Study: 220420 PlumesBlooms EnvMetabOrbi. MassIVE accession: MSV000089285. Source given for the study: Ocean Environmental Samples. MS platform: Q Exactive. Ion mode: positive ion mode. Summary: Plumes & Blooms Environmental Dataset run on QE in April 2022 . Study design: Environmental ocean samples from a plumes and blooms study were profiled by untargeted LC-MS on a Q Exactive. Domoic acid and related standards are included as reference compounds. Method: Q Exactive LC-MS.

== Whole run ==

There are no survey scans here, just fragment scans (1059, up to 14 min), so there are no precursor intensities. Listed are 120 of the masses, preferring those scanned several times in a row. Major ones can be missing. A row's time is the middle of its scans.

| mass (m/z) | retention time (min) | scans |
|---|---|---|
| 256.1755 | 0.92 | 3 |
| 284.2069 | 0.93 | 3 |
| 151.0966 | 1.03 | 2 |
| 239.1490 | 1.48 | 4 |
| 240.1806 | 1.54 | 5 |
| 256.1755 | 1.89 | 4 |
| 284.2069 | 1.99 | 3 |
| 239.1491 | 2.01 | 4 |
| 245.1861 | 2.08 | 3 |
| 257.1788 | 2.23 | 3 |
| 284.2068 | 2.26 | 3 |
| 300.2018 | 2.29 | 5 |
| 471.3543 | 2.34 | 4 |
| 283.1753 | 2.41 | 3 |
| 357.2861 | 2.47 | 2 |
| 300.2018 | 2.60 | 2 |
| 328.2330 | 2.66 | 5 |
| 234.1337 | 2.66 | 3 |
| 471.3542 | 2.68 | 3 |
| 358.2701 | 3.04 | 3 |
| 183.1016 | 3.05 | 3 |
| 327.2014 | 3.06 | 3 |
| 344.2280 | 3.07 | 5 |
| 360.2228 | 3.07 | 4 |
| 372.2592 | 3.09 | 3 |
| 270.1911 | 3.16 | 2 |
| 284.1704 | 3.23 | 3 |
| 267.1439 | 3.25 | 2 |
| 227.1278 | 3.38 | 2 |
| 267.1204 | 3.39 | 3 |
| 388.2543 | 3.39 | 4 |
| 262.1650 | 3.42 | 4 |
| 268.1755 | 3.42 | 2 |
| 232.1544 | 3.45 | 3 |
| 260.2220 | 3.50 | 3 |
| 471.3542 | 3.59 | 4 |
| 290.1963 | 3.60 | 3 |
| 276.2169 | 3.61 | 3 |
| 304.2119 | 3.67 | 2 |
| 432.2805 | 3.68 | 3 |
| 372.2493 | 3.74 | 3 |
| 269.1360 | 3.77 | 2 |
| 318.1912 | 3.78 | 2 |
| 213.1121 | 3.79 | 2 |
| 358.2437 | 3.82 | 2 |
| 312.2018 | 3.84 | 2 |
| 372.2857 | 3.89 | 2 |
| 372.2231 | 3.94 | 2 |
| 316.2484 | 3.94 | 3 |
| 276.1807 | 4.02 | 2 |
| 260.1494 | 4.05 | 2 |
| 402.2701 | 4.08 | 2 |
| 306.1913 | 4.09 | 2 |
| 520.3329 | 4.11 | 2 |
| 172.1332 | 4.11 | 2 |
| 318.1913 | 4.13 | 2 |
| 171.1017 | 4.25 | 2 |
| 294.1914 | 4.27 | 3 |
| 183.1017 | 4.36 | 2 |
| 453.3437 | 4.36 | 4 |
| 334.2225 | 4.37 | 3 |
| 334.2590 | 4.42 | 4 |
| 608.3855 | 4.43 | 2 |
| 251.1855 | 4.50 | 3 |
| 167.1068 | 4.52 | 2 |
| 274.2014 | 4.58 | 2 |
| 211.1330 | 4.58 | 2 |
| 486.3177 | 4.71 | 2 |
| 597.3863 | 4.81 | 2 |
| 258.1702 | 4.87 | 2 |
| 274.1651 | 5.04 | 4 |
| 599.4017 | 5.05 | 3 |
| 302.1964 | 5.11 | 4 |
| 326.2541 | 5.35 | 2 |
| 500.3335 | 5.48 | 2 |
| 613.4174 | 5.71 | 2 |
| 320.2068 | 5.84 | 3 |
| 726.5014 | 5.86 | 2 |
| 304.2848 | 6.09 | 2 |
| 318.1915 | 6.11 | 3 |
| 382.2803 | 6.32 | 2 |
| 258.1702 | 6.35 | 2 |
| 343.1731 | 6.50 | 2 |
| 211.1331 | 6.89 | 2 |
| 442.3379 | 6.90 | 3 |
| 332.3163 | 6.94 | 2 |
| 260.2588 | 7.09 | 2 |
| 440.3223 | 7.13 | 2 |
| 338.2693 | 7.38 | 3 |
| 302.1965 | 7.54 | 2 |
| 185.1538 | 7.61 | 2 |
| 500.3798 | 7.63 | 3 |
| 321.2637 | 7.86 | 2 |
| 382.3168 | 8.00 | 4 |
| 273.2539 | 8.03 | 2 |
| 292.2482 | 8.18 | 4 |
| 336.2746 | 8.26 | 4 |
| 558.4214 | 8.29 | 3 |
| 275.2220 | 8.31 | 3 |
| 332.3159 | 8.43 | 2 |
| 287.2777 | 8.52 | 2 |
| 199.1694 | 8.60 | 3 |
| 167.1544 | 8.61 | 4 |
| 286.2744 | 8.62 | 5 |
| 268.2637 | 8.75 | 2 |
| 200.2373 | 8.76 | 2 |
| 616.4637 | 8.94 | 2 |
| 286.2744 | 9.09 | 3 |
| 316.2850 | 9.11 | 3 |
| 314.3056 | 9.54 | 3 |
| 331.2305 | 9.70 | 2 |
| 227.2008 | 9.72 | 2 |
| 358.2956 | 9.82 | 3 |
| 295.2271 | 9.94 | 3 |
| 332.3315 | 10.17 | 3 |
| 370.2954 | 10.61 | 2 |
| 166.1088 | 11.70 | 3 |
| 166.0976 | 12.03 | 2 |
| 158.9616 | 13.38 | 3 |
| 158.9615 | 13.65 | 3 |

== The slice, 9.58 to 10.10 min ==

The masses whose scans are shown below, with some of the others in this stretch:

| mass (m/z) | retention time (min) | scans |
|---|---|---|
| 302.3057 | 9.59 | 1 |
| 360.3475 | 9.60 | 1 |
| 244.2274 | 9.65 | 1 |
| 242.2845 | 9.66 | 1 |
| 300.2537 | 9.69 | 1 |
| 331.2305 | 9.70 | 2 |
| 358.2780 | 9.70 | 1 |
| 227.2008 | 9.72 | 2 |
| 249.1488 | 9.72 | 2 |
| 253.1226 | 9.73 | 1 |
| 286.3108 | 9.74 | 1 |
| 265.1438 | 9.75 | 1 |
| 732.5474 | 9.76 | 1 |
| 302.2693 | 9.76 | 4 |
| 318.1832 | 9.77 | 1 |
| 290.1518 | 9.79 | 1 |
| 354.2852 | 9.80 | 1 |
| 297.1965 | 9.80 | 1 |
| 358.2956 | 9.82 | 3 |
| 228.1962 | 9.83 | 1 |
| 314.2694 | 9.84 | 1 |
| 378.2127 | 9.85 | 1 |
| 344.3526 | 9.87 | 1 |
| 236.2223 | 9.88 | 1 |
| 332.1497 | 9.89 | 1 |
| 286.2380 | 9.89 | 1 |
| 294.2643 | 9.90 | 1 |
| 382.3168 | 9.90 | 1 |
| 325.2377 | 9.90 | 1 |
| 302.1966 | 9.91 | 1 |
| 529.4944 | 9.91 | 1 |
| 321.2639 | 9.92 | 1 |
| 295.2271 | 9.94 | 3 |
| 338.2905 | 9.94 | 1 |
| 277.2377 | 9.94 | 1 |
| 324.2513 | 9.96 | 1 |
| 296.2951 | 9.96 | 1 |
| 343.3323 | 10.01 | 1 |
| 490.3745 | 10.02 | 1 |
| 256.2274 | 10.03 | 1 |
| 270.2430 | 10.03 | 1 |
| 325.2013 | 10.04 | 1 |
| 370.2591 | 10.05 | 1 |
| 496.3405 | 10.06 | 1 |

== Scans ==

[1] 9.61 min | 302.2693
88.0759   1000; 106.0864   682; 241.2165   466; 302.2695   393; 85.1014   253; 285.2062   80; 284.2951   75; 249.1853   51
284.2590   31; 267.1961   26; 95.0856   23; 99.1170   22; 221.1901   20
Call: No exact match. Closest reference: Lauryl diethanolamide, CCCCCCCCCCCC(=O)N(CCO)CCO ([M+H]+ 288.2533), shifted by +14.0157 (+CH2). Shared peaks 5, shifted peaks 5. That gives C17H35NO3 ([M+H]+). Treat the relationship as a lead only.
Assigned peaks: 302.2695: C17H36NO3+ precursor; 284.2590: C17H34NO2+ loss of H2O; 241.2165: C15H29O2+ loss of C2H7NO; 106.0864: C4H12NO2+ loss of C13H24O; 99.1170: C7H15+; 95.0856: C7H11+; 88.0759: C4H10NO+; 85.1014: C6H13+

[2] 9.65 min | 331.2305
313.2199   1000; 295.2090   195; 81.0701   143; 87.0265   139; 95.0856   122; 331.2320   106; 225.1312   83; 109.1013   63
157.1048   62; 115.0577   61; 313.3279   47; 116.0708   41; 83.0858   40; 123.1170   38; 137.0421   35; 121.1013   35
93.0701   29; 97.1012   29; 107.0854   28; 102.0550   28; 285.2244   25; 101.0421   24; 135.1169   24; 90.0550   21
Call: Likely formula C18H34O3S ([M+H]+, ion C18H35O3S+). Confidence 0.81.
Assigned peaks: 331.2320: C18H35O3S+ precursor; 313.2199: C18H33O2S+ loss of H2O; 295.2090: C18H31OS+ loss of 2 H2O; 157.1048: C9H17S+ loss of C9H18O3; 115.0577: C6H11S+; 109.1013: C8H13+; 95.0856: C7H11+; 87.0265: C4H7S+; 83.0858: C6H11+; 81.0701: C6H9+
Ranked candidates for C18H34O3S [M+H]+: 0.07 O=C(O)CCCCCCCC1CCC(CCCCCCO)S1 (in silico); 0.04 8-[3-[(2R)-2-hydroxyoctyl]thiiran-2-yl]octanoic acid, CCCCCCC(O)CC1SC1CCCCCCCC(=O)O; 0.89 other

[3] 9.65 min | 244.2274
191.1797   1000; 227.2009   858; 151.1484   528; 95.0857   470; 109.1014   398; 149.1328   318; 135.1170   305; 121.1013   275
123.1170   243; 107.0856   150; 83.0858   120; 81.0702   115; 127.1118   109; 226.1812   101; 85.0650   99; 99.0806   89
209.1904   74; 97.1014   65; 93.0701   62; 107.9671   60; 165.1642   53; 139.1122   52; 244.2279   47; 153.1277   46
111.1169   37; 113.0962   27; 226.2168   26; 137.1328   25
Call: The ion is C14H30NO2+. Confidence 1.00.
Assigned peaks: 244.2279: C14H30NO2+ precursor; 227.2009: C14H27O2+ loss of NH3; 209.1904: C14H25O+ loss of H2O + NH3; 191.1797: C14H23+ loss of 2 H2O + NH3; 165.1642: C12H21+; 151.1484: C11H19+; 149.1328: C11H17+; 127.1118: C8H15O+ loss of C6H15NO; 123.1170: C9H15+; 121.1013: C9H13+; 109.1014: C8H13+; 107.0856: C8H11+; 99.0806: C6H11O+ loss of C8H19NO; 97.1014: C7H13+ loss of C7H17NO2; 95.0857: C7H11+; 93.0701: C7H9+; 85.0650: C5H9O+ loss of C9H21NO; 83.0858: C6H11+ loss of C8H19NO2; 81.0702: C6H9+

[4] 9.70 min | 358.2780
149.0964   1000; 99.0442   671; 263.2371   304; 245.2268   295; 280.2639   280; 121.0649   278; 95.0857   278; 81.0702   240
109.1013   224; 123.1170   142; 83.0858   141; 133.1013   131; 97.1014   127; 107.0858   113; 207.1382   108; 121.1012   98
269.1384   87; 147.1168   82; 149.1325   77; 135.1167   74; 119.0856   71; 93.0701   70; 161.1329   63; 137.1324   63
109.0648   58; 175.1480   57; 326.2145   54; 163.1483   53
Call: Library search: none. Candidate ion formulas, none certain: C20H40NO2S+, score 0.85. The first would be C20H39NO2S as [M+H]+. Under C20H40NO2S+: fragment formulas: 280.2639 C18H34NO+, 263.2371 C18H31O+, 245.2268 C18H29+, 175.1480 C13H19+, 163.1483 C12H19+, 161.1329 C12H17+, 149.1325 C11H17+, 149.0964 C10H13O+, 147.1168 C11H15+, 137.1324 C10H17+, 135.1167 C10H15+, 133.1013 C10H13+, 123.1170 C9H15+, 121.1012 C9H13+, 121.0649 C8H9O+, 119.0856 C9H11+, 109.1013 C8H13+, 109.0648 C7H9O+, 107.0858 C8H11+, 99.0442 C5H7O2+, 97.1014 C7H13+, 95.0857 C7H11+, 93.0701 C7H9+, 83.0858 C6H11+, 81.0702 C6H9+.

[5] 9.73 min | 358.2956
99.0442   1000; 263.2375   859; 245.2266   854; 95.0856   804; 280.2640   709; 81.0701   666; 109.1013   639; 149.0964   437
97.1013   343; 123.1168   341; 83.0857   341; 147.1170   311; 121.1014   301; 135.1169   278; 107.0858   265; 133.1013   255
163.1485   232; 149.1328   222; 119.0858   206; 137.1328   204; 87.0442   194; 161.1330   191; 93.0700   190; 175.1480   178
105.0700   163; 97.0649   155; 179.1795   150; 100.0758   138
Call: Ion formula probably C20H40NO4+. Confidence 0.81.
Assigned peaks: 280.2640: C18H34NO+ loss of C2H6O3; 263.2375: C18H31O+; 245.2266: C18H29+; 179.1795: C13H23+ loss of C7H17NO4; 175.1480: C13H19+; 163.1485: C12H19+; 161.1330: C12H17+; 149.1328: C11H17+; 149.0964: C10H13O+; 147.1170: C11H15+; 137.1328: C10H17+; 135.1169: C10H15+; 133.1013: C10H13+; 123.1168: C9H15+; 121.1014: C9H13+; 119.0858: C9H11+; 109.1013: C8H13+; 107.0858: C8H11+; 105.0700: C8H9+; 99.0442: C5H7O2+; 97.1013: C7H13+; 97.0649: C6H9O+; 95.0856: C7H11+; 93.0700: C7H9+; 87.0442: C4H7O2+; 83.0857: C6H11+; 81.0701: C6H9+

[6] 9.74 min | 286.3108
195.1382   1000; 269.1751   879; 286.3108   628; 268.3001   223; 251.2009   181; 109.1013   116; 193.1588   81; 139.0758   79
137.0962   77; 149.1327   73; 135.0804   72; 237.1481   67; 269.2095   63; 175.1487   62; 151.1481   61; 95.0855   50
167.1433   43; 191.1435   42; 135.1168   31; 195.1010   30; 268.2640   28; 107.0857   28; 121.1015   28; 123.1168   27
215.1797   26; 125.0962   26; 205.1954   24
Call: Ion formula probably C18H40NO+. Much of the strong signal is not assigned to this ion.

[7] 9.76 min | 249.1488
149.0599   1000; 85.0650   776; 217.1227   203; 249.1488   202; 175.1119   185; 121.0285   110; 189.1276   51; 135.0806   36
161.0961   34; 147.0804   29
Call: The ion is C15H21O3+. Confidence 1.00.
Assigned peaks: 249.1488: C15H21O3+ precursor; 217.1227: C14H17O2+ loss of CH4O; 189.1276: C13H17O+ loss of C2H4O2; 175.1119: C12H15O+ loss of C3H6O2; 149.0599: C9H9O2+ loss of C6H12O; 121.0285: C7H5O2+ loss of C8H16O; 85.0650: C5H9O+ loss of C10H12O2

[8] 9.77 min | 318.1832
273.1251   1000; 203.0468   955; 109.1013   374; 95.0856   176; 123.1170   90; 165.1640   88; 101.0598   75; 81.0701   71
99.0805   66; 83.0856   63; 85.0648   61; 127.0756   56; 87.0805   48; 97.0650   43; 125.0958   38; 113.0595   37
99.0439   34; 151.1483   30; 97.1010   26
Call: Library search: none. Formula: undetermined. Mass differences fit C2H7N to 273.1251. Low-mass fragments fit 165.1640 C12H21+, 127.0756 C7H11O2+, 123.1170 C9H15+, 109.1013 C8H13+, 101.0598 C5H9O2+, 99.0805 C6H11O+, 95.0856 C7H11+, 85.0648 C5H9O+, 83.0856 C6H11+, 81.0701 C6H9+.

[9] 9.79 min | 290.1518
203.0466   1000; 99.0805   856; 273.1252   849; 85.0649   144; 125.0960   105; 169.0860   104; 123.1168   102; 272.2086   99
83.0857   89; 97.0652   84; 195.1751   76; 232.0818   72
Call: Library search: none. Candidate ion formulas, none certain: C18H21NNaO+, score 0.16; C13H25NO4P+, score 0.10. Mass differences fit NH3 to 273.1252. Low-mass fragments fit 125.0960 C8H13O+, 123.1168 C9H15+, 99.0805 C6H11O+, 97.0652 C6H9O+, 85.0649 C5H9O+, 83.0857 C6H11+.

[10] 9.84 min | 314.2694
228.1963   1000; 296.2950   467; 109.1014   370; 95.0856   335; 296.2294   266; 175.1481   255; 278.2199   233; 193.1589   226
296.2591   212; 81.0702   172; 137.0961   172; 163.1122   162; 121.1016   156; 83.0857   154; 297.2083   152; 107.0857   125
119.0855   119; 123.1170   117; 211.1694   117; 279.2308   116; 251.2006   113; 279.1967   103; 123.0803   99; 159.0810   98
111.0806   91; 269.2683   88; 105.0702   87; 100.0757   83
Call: The ion is C18H36NO3+. This scan alone may not settle the call. Confidence 0.95.
Assigned peaks: 296.2591: C18H34NO2+ loss of H2O; 251.2006: C16H27O2+; 228.1963: C13H26NO2+ loss of C5H10O; 211.1694: C13H23O2+ loss of C5H13NO; 163.1122: C11H15O+; 137.0961: C9H13O+; 123.1170: C9H15+ loss of C9H21NO3; 123.0803: C8H11O+; 121.1016: C9H13+; 119.0855: C9H11+; 111.0806: C7H11O+; 109.1014: C8H13+; 107.0857: C8H11+; 105.0702: C8H9+; 95.0856: C7H11+; 83.0857: C6H11+; 81.0702: C6H9+

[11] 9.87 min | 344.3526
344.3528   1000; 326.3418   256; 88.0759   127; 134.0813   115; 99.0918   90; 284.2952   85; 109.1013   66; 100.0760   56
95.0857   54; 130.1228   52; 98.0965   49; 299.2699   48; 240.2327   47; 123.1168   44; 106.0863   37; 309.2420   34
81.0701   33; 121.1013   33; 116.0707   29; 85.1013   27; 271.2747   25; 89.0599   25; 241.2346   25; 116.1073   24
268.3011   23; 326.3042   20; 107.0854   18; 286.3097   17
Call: Ion formula probably C21H46NO2+. Confidence 0.79.
Assigned peaks: 344.3528: C21H46NO2+ precursor; 326.3418: C21H44NO+ loss of H2O; 284.2952: C18H38NO+ loss of C3H8O; 268.3011: C18H38N+ loss of C3H8O2; 130.1228: C7H16NO+; 123.1168: C9H15+; 121.1013: C9H13+; 116.1073: C6H14NO+; 109.1013: C8H13+; 107.0854: C8H11+; 106.0863: C4H12NO2+; 100.0760: C5H10NO+; 98.0965: C6H12N+; 95.0857: C7H11+; 88.0759: C4H10NO+; 85.1013: C6H13+; 81.0701: C6H9+

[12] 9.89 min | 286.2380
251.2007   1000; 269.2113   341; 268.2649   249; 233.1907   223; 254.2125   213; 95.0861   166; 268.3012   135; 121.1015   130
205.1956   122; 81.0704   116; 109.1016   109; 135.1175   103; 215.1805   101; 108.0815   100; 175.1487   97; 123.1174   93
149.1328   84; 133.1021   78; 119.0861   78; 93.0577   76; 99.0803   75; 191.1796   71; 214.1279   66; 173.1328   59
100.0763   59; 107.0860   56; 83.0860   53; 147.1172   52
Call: The ion is C16H32NO3+. Confidence 1.00.
Assigned peaks: 269.2113: C16H29O3+ loss of NH3; 254.2125: C15H28NO2+ loss of CH4O; 251.2007: C16H27O2+ loss of H2O + NH3; 233.1907: C16H25O+ loss of 2 H2O + NH3; 215.1805: C16H23+; 205.1956: C15H25+; 191.1796: C14H23+; 175.1487: C13H19+; 173.1328: C13H17+; 149.1328: C11H17+; 147.1172: C11H15+; 135.1175: C10H15+; 133.1021: C10H13+; 123.1174: C9H15+ loss of C7H17NO3; 121.1015: C9H13+; 119.0861: C9H11+; 109.1016: C8H13+ loss of C8H19NO3; 107.0860: C8H11+; 99.0803: C6H11O+ loss of C10H21NO2; 95.0861: C7H11+ loss of C9H21NO3; 83.0860: C6H11+; 81.0704: C6H9+

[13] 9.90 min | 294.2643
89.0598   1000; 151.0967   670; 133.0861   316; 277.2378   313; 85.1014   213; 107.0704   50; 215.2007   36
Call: Likely formula C15H32O4 ([M+NH4]+, ion C15H36NO4+). Confidence 0.99. Likely class: Organooxygen compounds.
Assigned peaks: 277.2378: C15H33O4+ loss of NH3; 151.0967: C6H15O4+ loss of C9H21N; 107.0704: C4H11O3+ loss of C11H25NO; 85.1014: C6H13+
Ranked candidates for C15H32O4 [M+NH4]+: 0.45 2-[2-(2-nonoxyethoxy)ethoxy]ethanol, CCCCCCCCCOCCOCCOCCO; 0.04 2-[2-[2-(7-methyloctoxy)ethoxy]ethoxy]ethanol, CC(C)CCCCCCOCCOCCOCCO; 0.51 other

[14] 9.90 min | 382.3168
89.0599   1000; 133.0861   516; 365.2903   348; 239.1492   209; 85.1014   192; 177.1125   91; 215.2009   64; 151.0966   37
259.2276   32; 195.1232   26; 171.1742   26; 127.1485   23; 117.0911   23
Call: Likely formula C19H40O6 ([M+NH4]+, ion C19H44NO6+). Confidence 1.00. Likely class: Organooxygen compounds.
Assigned peaks: 365.2903: C19H41O6+ loss of NH3; 239.1492: C10H23O6+ loss of C9H21N; 177.1125: C8H17O4+; 133.0861: C6H13O3+; 89.0599: C4H9O2+; 85.1014: C6H13+

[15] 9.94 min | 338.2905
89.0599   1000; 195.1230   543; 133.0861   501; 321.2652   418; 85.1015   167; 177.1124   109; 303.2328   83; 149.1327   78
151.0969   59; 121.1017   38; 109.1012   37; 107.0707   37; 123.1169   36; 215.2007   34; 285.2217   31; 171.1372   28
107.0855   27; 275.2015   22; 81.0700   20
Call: Likely formula C17H36O5 ([M+NH4]+, ion C17H40NO5+). Confidence 0.99. Likely class: Organooxygen compounds.
Assigned peaks: 321.2652: C17H37O5+ loss of NH3; 195.1230: C8H19O5+ loss of C9H21N; 151.0969: C6H15O4+ loss of C11H25NO; 149.1327: C11H17+; 85.1015: C6H13+
Ranked candidates for C17H36O5 [M+NH4]+: 0.34 2-[2-[2-(2-nonoxyethoxy)ethoxy]ethoxy]ethanol, CCCCCCCCCOCCOCCOCCOCCO; 0.06 2-[2-[2-[2-(7-methyloctoxy)ethoxy]ethoxy]ethoxy]ethanol, CC(C)CCCCCCOCCOCCOCCOCCO; 0.60 other

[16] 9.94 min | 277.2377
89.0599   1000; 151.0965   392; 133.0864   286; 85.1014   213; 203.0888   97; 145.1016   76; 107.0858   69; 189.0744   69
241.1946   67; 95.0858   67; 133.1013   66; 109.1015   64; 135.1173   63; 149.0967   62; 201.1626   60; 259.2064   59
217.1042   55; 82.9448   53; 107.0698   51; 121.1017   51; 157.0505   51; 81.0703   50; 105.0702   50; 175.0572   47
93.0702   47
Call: Elutes with scan 13, and together they fit one molecule, C15H32O4, as [M+NH4]+ there and [M+H]+ here. Likely 2-[2-(2-nonoxyethoxy)ethoxy]ethanol, CCCCCCCCCOCCOCCOCCO (C15H32O4, [M+H]+). Confidence 0.70. Likely class: Organooxygen compounds.
Assigned peaks: 151.0965: C6H15O4+ loss of C9H18; 135.1173: C10H15+; 133.1013: C10H13+; 121.1017: C9H13+; 109.1015: C8H13+; 107.0858: C8H11+; 107.0698: C4H11O3+ loss of C11H22O; 105.0702: C8H9+; 95.0858: C7H11+; 93.0702: C7H9+; 85.1014: C6H13+ loss of C9H20O4; 81.0703: C6H9+
Ranked candidates for C15H32O4 [M+H]+: 0.70 2-[2-(2-nonoxyethoxy)ethoxy]ethanol, CCCCCCCCCOCCOCCOCCO; 0.03 2-[2-[2-(2-methyloctoxy)ethoxy]ethoxy]ethanol, CCCCCCC(C)COCCOCCOCCO; 0.27 other

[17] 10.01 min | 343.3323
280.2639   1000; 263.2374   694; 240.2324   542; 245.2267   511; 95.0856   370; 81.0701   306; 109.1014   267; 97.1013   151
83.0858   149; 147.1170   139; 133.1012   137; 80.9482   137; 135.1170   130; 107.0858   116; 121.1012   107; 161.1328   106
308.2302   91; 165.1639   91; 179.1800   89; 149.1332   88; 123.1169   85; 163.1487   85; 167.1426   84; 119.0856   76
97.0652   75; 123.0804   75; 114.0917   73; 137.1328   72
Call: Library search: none. Candidate ion formulas, none certain: C20H43N2O2+, score 0.31. Low-mass fragments fit 165.1639 C12H21+, 137.1328 C10H17+, 135.1170 C10H15+, 133.1012 C10H13+, 123.1169 C9H15+, 123.0804 C8H11O+, 121.1012 C9H13+, 119.0856 C9H11+, 114.0917 C6H12NO+, 109.1014 C8H13+, 107.0858 C8H11+, 97.1013 C7H13+, 97.0652 C6H9O+, 95.0856 C7H11+, 83.0858 C6H11+, 81.0701 C6H9+.

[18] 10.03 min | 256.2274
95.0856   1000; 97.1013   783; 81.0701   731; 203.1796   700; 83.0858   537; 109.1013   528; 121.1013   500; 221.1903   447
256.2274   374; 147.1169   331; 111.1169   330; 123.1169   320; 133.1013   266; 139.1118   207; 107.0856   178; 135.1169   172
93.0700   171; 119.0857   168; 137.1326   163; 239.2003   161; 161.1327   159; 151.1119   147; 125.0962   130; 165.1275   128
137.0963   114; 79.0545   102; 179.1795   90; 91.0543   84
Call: The ion is C15H30NO2+. Confidence 0.99.
Assigned peaks: 256.2274: C15H30NO2+ precursor; 239.2003: C15H27O2+ loss of NH3; 221.1903: C15H25O+ loss of H2O + NH3; 203.1796: C15H23+ loss of 2 H2O + NH3; 179.1795: C13H23+ loss of C2H7NO2; 161.1327: C12H17+; 139.1118: C9H15O+ loss of C6H15NO; 137.1326: C10H17+ loss of C5H13NO2; 137.0963: C9H13O+; 135.1169: C10H15+; 133.1013: C10H13+; 125.0962: C8H13O+ loss of C7H17NO; 123.1169: C9H15+ loss of C6H15NO2; 121.1013: C9H13+; 119.0857: C9H11+; 111.1169: C8H15+ loss of C7H15NO2; 109.1013: C8H13+ loss of C7H17NO2; 107.0856: C8H11+; 97.1013: C7H13+ loss of C8H17NO2; 95.0856: C7H11+ loss of C8H19NO2; 93.0700: C7H9+; 91.0543: C7H7+; 83.0858: C6H11+ loss of C9H19NO2; 81.0701: C6H9+ loss of C9H21NO2; 79.0545: C6H7+

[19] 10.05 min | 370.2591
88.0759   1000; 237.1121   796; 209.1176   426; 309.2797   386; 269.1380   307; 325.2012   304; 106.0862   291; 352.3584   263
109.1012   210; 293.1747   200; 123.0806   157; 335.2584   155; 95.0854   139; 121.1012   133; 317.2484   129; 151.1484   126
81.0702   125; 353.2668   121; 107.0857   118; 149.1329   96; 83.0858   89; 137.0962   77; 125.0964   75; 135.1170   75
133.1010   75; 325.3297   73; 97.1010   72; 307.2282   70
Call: The ion is C20H36NO5+. Confidence 0.94.
Assigned peaks: 325.2012: C18H29O5+ loss of C2H7N; 307.2282: C19H31O3+ loss of CH5NO2; 293.1747: C17H25O4+; 269.1380: C14H21O5+ loss of C6H15N; 209.1176: C12H17O3+ loss of C8H19NO2; 151.1484: C11H19+; 149.1329: C11H17+; 137.0962: C9H13O+; 135.1170: C10H15+; 133.1010: C10H13+; 125.0964: C8H13O+; 123.0806: C8H11O+; 121.1012: C9H13+; 109.1012: C8H13+; 107.0857: C8H11+; 106.0862: C4H12NO2+; 97.1010: C7H13+; 95.0854: C7H11+; 88.0759: C4H10NO+; 83.0858: C6H11+; 81.0702: C6H9+

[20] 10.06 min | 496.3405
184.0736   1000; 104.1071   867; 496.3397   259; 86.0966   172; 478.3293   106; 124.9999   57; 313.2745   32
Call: Level 3: LPC 16:0 | C24H50NO7P | [M+H]+.
Assigned peaks: 496.3397: C24H51NO7P+ precursor; 478.3293: C24H49NO6P+ loss of H2O; 184.0736: C5H15NO4P+; 124.9999: C2H6O4P+; 104.1071: C5H14NO+; 86.0966: C5H12N+

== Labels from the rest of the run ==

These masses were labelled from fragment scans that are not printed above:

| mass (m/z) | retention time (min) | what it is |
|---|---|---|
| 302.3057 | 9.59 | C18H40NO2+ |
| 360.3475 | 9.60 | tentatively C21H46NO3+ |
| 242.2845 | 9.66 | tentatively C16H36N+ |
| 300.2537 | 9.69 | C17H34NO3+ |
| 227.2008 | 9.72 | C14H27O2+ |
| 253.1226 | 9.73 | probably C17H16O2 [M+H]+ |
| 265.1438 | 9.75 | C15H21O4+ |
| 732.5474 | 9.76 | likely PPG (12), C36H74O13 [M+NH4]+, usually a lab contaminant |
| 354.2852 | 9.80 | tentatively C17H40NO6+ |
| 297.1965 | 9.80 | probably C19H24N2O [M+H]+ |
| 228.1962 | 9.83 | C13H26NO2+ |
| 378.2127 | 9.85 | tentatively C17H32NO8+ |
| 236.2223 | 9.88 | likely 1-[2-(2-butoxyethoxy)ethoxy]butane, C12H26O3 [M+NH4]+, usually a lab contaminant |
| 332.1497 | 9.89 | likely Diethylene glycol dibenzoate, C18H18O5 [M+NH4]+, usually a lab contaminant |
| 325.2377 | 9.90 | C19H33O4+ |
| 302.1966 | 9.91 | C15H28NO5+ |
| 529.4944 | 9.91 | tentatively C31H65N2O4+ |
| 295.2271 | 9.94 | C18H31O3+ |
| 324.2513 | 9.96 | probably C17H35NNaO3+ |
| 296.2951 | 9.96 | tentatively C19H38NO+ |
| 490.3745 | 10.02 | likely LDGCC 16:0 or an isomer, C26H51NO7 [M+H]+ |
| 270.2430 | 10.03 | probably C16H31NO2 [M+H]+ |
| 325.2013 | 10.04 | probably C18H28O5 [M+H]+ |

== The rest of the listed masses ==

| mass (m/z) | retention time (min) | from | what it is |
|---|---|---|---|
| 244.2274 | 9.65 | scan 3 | C14H30NO2+ |
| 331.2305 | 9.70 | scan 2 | probably C18H34O3S [M+H]+ |
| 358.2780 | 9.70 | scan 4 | unlabelled |
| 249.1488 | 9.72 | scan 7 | C15H21O3+ |
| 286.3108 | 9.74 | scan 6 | tentatively C18H40NO+ (the spectrum may be mixed) |
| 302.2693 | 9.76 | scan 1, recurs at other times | probably C17H35NO3 [M+H]+ (perhaps background, or a peak's tail) |
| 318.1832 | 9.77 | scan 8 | unlabelled |
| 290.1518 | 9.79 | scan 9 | unlabelled |
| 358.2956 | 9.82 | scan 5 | tentatively C20H40NO4+ |
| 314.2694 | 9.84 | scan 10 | probably C18H36NO3+ |
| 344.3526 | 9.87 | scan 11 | tentatively C21H46NO2+ |
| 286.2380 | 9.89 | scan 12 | C16H32NO3+ |
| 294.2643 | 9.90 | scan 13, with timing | probably [M+NH4]+ of the molecule that gives 277.2377 (likely 2-[2-(2-nonoxyethoxy)ethoxy]ethanol), usually a lab contaminant |
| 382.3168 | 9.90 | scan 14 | probably C19H40O6 [M+NH4]+ |
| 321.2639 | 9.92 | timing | probably [M+H]+ of the molecule that gives 338.2905 (C17H36O5) |
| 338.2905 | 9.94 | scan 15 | probably C17H36O5 [M+NH4]+ |
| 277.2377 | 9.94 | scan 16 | likely 2-[2-(2-nonoxyethoxy)ethoxy]ethanol, C15H32O4 [M+H]+, usually a lab contaminant |
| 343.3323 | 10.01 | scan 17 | unlabelled |
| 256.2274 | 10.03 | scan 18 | C15H30NO2+ |
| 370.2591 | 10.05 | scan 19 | C20H36NO5+ |
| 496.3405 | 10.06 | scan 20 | LPC 16:0, C24H50NO7P [M+H]+ |

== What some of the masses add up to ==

- At 9.94 min, 2 masses probably come from one molecule, C17H36O5: 338.2905 [M+NH4]+ and 321.2639 [M+H]+.
- At 9.94 min, 2 masses probably come from one molecule, likely 2-[2-(2-nonoxyethoxy)ethoxy]ethanol (C15H32O4), usually a lab contaminant: 277.2377 [M+H]+ and 294.2643 [M+NH4]+.